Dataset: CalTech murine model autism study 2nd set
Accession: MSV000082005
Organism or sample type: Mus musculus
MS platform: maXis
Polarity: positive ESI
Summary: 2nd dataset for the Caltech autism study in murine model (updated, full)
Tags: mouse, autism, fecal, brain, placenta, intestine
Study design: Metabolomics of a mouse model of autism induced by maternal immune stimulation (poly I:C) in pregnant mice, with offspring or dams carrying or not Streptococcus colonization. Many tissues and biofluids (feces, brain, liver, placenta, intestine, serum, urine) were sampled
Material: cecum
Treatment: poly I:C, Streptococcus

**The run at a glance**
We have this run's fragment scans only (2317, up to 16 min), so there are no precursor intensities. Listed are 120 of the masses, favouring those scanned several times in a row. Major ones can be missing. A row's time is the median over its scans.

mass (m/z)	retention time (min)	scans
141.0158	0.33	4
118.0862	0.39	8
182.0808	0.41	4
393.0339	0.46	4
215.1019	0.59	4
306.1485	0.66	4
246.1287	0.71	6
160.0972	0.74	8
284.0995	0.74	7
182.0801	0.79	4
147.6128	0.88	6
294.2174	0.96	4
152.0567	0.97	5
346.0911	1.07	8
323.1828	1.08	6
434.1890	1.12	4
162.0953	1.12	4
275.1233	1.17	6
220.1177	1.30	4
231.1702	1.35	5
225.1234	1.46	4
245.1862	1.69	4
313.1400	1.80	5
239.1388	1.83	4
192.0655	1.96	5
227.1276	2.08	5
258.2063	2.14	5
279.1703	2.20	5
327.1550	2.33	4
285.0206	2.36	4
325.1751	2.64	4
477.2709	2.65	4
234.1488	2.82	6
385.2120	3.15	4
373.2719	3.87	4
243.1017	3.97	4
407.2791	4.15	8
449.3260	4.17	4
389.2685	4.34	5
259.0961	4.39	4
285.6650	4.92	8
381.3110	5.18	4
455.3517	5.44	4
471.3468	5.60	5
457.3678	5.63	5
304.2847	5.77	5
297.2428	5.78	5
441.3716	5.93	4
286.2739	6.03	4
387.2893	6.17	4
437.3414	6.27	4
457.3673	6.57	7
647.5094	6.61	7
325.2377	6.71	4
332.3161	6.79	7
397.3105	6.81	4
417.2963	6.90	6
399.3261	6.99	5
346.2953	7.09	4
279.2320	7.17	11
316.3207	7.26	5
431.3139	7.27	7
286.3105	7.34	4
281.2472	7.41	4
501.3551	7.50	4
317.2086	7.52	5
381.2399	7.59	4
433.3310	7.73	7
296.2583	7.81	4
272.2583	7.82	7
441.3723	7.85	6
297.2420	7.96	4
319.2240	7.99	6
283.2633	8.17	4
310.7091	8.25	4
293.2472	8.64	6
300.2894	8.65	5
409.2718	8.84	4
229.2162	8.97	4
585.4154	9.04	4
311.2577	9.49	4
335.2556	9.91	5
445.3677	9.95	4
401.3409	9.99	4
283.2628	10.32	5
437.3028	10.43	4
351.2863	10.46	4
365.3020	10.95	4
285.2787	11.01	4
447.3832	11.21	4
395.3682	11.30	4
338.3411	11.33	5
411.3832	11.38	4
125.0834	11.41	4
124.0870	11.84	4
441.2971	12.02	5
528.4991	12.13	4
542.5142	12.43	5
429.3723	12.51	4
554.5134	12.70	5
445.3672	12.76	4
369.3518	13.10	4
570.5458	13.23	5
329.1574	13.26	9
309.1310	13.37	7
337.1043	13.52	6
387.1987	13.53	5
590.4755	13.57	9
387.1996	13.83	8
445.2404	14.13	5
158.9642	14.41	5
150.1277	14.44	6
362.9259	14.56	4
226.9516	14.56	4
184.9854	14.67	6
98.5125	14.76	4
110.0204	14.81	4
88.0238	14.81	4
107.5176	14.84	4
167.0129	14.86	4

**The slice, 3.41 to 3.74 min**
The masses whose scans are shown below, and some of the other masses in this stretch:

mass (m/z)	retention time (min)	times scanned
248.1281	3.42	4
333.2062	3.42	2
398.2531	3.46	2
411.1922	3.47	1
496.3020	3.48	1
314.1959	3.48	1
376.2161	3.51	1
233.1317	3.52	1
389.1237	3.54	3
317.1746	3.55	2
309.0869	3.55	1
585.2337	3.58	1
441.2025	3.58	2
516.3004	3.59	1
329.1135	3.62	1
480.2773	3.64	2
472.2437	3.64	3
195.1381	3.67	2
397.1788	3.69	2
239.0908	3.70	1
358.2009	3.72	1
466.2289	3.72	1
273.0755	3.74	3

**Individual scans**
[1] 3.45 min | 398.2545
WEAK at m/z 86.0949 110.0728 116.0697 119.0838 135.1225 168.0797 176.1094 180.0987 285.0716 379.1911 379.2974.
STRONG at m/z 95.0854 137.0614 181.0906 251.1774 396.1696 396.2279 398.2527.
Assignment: Fragments with one fitting formula: 116.0697 C5H10NO2+, 95.0854 C7H11+.

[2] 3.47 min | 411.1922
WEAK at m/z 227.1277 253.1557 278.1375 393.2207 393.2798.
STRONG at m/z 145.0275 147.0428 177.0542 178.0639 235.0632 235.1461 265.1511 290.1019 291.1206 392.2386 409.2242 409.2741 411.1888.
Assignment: C23H27N2O5+; most likely C23H26N2O5 as [M+H]+. No structure assigned. Class: Cinnamic acids and derivatives.
Annotated peaks: m/z 145.0275 C9H5O2+; m/z 147.0428 C9H7O2+; m/z 177.0542 C10H9O3+; m/z 178.0639 C13H8N+; m/z 227.1277 C12H19O4+; m/z 235.0632 C15H9NO2+•; m/z 253.1557 C13H21N2O3+; m/z 278.1375 C15H20NO4+; m/z 290.1019 C15H16NO5+; m/z 291.1206 C16H19O5+; m/z 411.1888 C23H27N2O5+ precursor
Chance of each structure for C23H26N2O5 [M+H]+: COc1cc(C=CC(=O)NCCCCNC(=O)C=Cc2ccc(O)cc2)ccc1O (0.38); Coumaroyl feruloylputrescine, COc1cc(C=CC(=O)N(CCCCN)C(=O)C=Cc2ccc(O)cc2)ccc1O (0.03); none of these (0.59)

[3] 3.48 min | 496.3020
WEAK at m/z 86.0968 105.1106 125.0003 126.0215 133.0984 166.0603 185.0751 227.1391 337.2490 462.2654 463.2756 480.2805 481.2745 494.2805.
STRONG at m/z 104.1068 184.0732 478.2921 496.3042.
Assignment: Probably PC 15:0, C23H46NO8P, as [M+H]+.
Annotated peaks: m/z 104.1068 C5H14NO+; m/z 125.0003 C2H6O4P+; m/z 184.0732 C5H15NO4P+; m/z 478.2921 C23H45NO7P+; m/z 496.3042 C23H47NO8P+ precursor

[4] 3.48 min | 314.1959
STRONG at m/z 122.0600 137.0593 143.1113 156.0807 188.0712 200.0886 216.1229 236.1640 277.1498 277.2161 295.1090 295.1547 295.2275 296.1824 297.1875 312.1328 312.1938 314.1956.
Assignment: Fragments with one fitting formula: 156.0807 C11H10N+.

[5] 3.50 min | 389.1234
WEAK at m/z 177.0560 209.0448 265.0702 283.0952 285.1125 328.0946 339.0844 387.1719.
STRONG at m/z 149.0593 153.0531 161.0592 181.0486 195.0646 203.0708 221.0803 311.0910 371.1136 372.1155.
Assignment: C20H21O8+; most likely C20H20O8 as [M+H]+. No structure assigned.
Annotated peaks: m/z 149.0593 C9H9O2+; m/z 161.0592 C10H9O2+; m/z 181.0486 C9H9O4+; m/z 195.0646 C10H11O4+; m/z 203.0708 C12H11O3+; m/z 209.0448 C10H9O5+; m/z 221.0803 C12H13O4+; m/z 265.0702 C13H13O6+; m/z 283.0952 C17H15O4+; m/z 285.1125 C17H17O4+; m/z 311.0910 C18H15O5+; m/z 339.0844 C19H15O6+; m/z 371.1136 C20H19O7+

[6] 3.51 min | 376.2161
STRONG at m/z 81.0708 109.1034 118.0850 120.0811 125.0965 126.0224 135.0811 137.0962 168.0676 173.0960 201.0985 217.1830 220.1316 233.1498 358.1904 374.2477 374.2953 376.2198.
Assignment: Fragments with one fitting formula: 135.0811 C9H11O+, 120.0811 C8H10N+, 118.0850 C5H12NO2+, 81.0708 C6H9+.

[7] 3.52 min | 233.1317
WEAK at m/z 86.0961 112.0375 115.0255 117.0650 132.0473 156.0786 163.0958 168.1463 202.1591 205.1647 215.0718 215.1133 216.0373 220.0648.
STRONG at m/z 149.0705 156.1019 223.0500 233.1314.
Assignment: Ion formula probably C10H21N2O2S+. This spectrum alone may not be enough to confirm it.
Annotated peaks: m/z 86.0961 C5H12N+; m/z 117.0650 C4H9N2O2+; m/z 132.0473 C5H10NOS+; m/z 156.1019 C8H14NO2+; m/z 233.1314 C10H21N2O2S+ precursor

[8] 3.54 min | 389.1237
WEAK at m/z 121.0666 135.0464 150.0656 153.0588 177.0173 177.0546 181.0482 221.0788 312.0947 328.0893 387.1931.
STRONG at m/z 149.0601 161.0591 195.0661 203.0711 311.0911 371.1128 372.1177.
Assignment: C20H21O8+; most likely C20H20O8 as [M+H]+. No structure assigned.
Annotated peaks: m/z 149.0601 C9H9O2+; m/z 161.0591 C10H9O2+; m/z 177.0173 C9H5O4+; m/z 181.0482 C9H9O4+; m/z 195.0661 C10H11O4+; m/z 203.0711 C12H11O3+; m/z 311.0911 C18H15O5+; m/z 371.1128 C20H19O7+

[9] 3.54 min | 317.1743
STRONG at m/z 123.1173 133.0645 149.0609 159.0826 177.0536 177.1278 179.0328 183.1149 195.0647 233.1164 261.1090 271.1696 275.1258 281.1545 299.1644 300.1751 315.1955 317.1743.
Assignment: Ion formula C19H25O4+; adduct and structure open.
Annotated peaks: m/z 123.1173 C9H15+; m/z 133.0645 C9H9O+; m/z 149.0609 C9H9O2+; m/z 177.0536 C10H9O3+; m/z 177.1278 C12H17O+; m/z 179.0328 C9H7O4+; m/z 195.0647 C10H11O4+; m/z 233.1164 C14H17O3+; m/z 271.1696 C18H23O2+; m/z 275.1258 C16H19O4+; m/z 281.1545 C19H21O2+; m/z 299.1644 C19H23O3+; m/z 317.1743 C19H25O4+ precursor

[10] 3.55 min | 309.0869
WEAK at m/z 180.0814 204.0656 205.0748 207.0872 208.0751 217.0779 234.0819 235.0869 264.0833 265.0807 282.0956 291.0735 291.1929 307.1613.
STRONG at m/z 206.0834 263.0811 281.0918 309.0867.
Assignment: [M+H]+ of C17H12N2O4; a weak lead is Flazin, O=C(O)c1cc2c([nH]c3ccccc32)c(-c2ccc(CO)o2)n1 or something close to it. Class: Harmala alkaloids.
Annotated peaks: m/z 180.0814 C13H10N+; m/z 205.0748 C14H9N2+; m/z 206.0834 C14H10N2+•; m/z 235.0869 C15H11N2O+; m/z 263.0811 C16H11N2O2+; m/z 281.0918 C16H13N2O3+; m/z 309.0867 C17H13N2O4+ precursor
Chance of each structure for C17H12N2O4 [M+H]+: Flazin, O=C(O)c1cc2c([nH]c3ccccc32)c(-c2ccc(CO)o2)n1 (0.47); none of these (0.53)

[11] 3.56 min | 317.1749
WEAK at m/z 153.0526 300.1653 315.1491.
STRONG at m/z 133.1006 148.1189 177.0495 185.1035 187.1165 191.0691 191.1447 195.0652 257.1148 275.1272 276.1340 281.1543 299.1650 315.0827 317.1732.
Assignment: C19H25O4+; most likely C19H24O4 as [M+H]+. No structure assigned.

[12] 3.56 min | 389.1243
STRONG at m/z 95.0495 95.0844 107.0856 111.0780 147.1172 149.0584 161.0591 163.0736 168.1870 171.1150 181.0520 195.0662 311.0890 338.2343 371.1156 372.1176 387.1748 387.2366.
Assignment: Possibly a dimer of the ion at 195.0662. Fragments with one fitting formula: 147.1172 C11H15+, 107.0856 C8H11+.

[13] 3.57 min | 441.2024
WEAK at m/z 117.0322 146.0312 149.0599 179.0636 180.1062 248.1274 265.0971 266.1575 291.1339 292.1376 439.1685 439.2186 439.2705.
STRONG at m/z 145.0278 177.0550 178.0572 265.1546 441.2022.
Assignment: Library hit: Diferuloyl putrescine; C24H28N2O6; [M+H]+; COc1cc(C=CC(=O)NCCCCNC(=O)C=Cc2ccc(O)c(OC)c2)ccc1O. Belongs to Phenols.
Annotated peaks: m/z 117.0322 C8H5O+; m/z 145.0278 C9H5O2+; m/z 149.0599 C9H9O2+ from *C=Cc1ccc(O)c(OC)c1; m/z 177.0550 C10H9O3+ feruloyl acylium; m/z 248.1274 C14H18NO3+ from *CCCCNC(=O)C=Cc1ccc(O)c(OC)c1; m/z 265.1546 C14H21N2O3+ from *NCCCCNC(=O)C=Cc1ccc(O)c(OC)c1; m/z 291.1339 C15H19N2O4+ from *C(=O)NCCCCNC(=O)C=Cc1ccc(O)c(OC)c1; m/z 441.2022 C24H29N2O6+ precursor

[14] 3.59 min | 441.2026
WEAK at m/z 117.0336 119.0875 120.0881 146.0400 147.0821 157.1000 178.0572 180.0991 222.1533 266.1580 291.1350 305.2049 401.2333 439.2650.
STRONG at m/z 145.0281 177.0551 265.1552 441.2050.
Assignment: [M+H]+ of C24H28N2O6; best candidate, uncertain: Diferuloyl putrescine, COc1cc(C=CC(=O)NCCCCNC(=O)C=Cc2ccc(O)c(OC)c2)ccc1O. Class: Cinnamic acids and derivatives.
Annotated peaks: m/z 117.0336 C8H5O+; m/z 145.0281 C9H5O2+; m/z 157.1000 C12H13+; m/z 177.0551 C10H9O3+; m/z 265.1552 C14H21N2O3+; m/z 291.1350 C15H19N2O4+; m/z 441.2050 C24H29N2O6+ precursor
Chance of each structure for C24H28N2O6 [M+H]+: Diferuloyl putrescine, COc1cc(C=CC(=O)NCCCCNC(=O)C=Cc2ccc(O)c(OC)c2)ccc1O (0.50); COc1cc(C=CC(=O)N(CCCCN)C(=O)C=Cc2ccc(O)c(OC)c2)ccc1O (0.06); none of these (0.44)

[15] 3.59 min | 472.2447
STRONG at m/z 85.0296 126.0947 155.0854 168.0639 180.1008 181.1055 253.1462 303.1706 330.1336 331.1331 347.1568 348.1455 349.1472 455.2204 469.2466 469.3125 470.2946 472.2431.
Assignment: Fragments with one fitting formula: 155.0854 C12H11+, 85.0296 C4H5O2+.

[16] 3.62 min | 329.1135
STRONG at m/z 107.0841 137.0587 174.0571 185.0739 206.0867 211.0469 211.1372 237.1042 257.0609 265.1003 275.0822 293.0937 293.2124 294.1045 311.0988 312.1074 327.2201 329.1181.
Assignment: Mass differences fit 2 H2O to 293.0937, 3 H2O to 275.0822.

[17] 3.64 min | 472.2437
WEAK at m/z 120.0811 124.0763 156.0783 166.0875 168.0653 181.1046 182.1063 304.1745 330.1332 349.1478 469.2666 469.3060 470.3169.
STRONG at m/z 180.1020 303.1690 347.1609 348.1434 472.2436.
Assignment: Ranked ion formulas (unconfirmed): C25H34N3O6+ 0.11.

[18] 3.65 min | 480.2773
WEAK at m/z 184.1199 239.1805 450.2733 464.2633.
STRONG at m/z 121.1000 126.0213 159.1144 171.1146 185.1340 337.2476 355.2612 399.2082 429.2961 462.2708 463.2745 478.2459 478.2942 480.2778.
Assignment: Ion formula C26H42NO5S+; adduct and structure open. This scan alone may not settle the call.

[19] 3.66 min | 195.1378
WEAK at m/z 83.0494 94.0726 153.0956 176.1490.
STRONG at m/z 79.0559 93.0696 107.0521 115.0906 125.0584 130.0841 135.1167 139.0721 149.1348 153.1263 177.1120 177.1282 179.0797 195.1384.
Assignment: Ion formula C12H19O2+; adduct and structure open.
Annotated peaks: m/z 83.0494 C5H7O+; m/z 93.0696 C7H9+; m/z 125.0584 C7H9O2+; m/z 135.1167 C10H15+; m/z 153.1263 C10H17O+; m/z 177.1282 C12H17O+; m/z 195.1384 C12H19O2+ precursor
Chance of each structure: Dihydrojasmonic Acid, CCCCCC1C(=O)CCC1CC(=O)O as [M+H-H2O]+ (0.26); 6-pentyl-8-oxabicyclo[3.2.1]oct-6-en-3-one, CCCCCC1=CC2CC(=O)CC1O2 as [M+H]+ (0.04); 1-pentyl-8-oxabicyclo[3.2.1]oct-6-en-3-one, CCCCCC12C=CC(CC(=O)C1)O2 as [M+H]+ (0.03); none of these (0.67)

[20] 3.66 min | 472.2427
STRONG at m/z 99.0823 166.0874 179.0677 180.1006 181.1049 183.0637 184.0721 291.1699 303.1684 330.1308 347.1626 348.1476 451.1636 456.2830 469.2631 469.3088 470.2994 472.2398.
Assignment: Fragments with one fitting formula: 166.0874 C9H12NO2+.

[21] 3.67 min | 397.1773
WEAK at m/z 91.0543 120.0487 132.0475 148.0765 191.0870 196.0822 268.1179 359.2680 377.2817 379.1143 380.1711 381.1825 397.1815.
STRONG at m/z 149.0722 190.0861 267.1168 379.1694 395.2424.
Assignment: C19H29N2O5S+; most likely C19H28N2O5S as [M+H]+. No structure assigned.
Annotated peaks: m/z 91.0543 C7H7+; m/z 120.0487 C4H10NOS+; m/z 132.0475 C5H10NOS+; m/z 148.0765 C9H10NO+; m/z 190.0861 C11H12NO2+; m/z 267.1168 C13H19N2O2S+; m/z 379.1694 C19H27N2O4S+; m/z 397.1815 C19H29N2O5S+ precursor
Chance of each structure for C19H28N2O5S [M+H]+: CC(C)(CO)C(O)C(=O)NCCC(=O)NCCSC(=O)Cc1ccccc1 (in silico) (0.22); none of these (0.78)

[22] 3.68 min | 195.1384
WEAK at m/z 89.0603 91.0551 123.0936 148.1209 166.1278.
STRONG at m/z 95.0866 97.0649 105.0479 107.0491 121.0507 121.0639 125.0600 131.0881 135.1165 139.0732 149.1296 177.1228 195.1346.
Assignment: Ranked ion formulas (unconfirmed): C12H19O2+ 0.72. If C12H19O2+: peaks explained: 135.1165 C10H15+, 125.0600 C7H9O2+, 121.0639 C8H9O+, 107.0491 C7H7O+, 97.0649 C6H9O+, 95.0866 C7H11+, 91.0551 C7H7+. Mass differences fit C2H4O2 to 135.1165.

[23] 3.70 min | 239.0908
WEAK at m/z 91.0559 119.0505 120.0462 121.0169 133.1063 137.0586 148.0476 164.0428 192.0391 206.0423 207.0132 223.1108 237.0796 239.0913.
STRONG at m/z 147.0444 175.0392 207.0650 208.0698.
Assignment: Ranked ion formulas (unconfirmed): C12H15O5+ 0.57. The first would be C12H14O5 as [M+H]+. If C12H15O5+: fragments: 207.0650 C11H11O4+, 175.0392 C10H7O3+, 147.0444 C9H7O2+. Mass differences fit CH4O to 207.0650.

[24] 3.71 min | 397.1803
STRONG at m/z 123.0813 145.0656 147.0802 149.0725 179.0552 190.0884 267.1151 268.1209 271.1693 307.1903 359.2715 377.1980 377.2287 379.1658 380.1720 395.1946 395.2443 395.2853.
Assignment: C19H29N2O5S+; most likely C19H28N2O5S as [M+H]+. No structure assigned. This scan alone may not settle the call.
Annotated peaks: m/z 123.0813 C8H11O+; m/z 145.0656 C10H9O+; m/z 147.0802 C10H11O+; m/z 190.0884 C8H16NO2S+; m/z 267.1151 C13H19N2O2S+; m/z 271.1693 C18H23O2+; m/z 307.1903 C18H27O4+; m/z 379.1658 C19H27N2O4S+
Chance of each structure for C19H28N2O5S [M+H]+: CC(C)(CO)C(O)C(=O)NCCC(=O)NCCSC(=O)Cc1ccccc1 (in silico) (0.19); none of these (0.81)

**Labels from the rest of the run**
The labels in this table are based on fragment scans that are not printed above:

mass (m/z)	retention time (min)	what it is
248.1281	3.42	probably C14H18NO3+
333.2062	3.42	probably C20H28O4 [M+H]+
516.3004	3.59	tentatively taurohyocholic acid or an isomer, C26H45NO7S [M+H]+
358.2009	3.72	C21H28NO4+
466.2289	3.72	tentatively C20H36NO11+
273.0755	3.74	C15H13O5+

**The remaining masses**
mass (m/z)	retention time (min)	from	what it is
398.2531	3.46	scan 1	unknown
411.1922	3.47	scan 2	probably C23H26N2O5 [M+H]+
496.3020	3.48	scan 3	likely PC 15:0, C23H46NO8P [M+H]+
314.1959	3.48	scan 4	unknown
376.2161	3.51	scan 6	unknown
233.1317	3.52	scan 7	tentatively C10H21N2O2S+
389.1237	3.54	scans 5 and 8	probably C20H20O8 [M+H]+
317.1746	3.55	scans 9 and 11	probably C19H24O4 [M+H]+
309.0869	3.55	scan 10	tentatively Flazin or an isomer, C17H12N2O4 [M+H]+
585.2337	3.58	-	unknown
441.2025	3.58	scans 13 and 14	putatively Diferuloyl putrescine, C24H28N2O6 [M+H]+
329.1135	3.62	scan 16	unknown
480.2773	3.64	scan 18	probably C26H42NO5S+
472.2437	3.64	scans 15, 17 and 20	unknown
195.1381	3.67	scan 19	C12H19O2+
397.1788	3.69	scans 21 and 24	probably C19H28N2O5S [M+H]+
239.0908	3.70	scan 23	unknown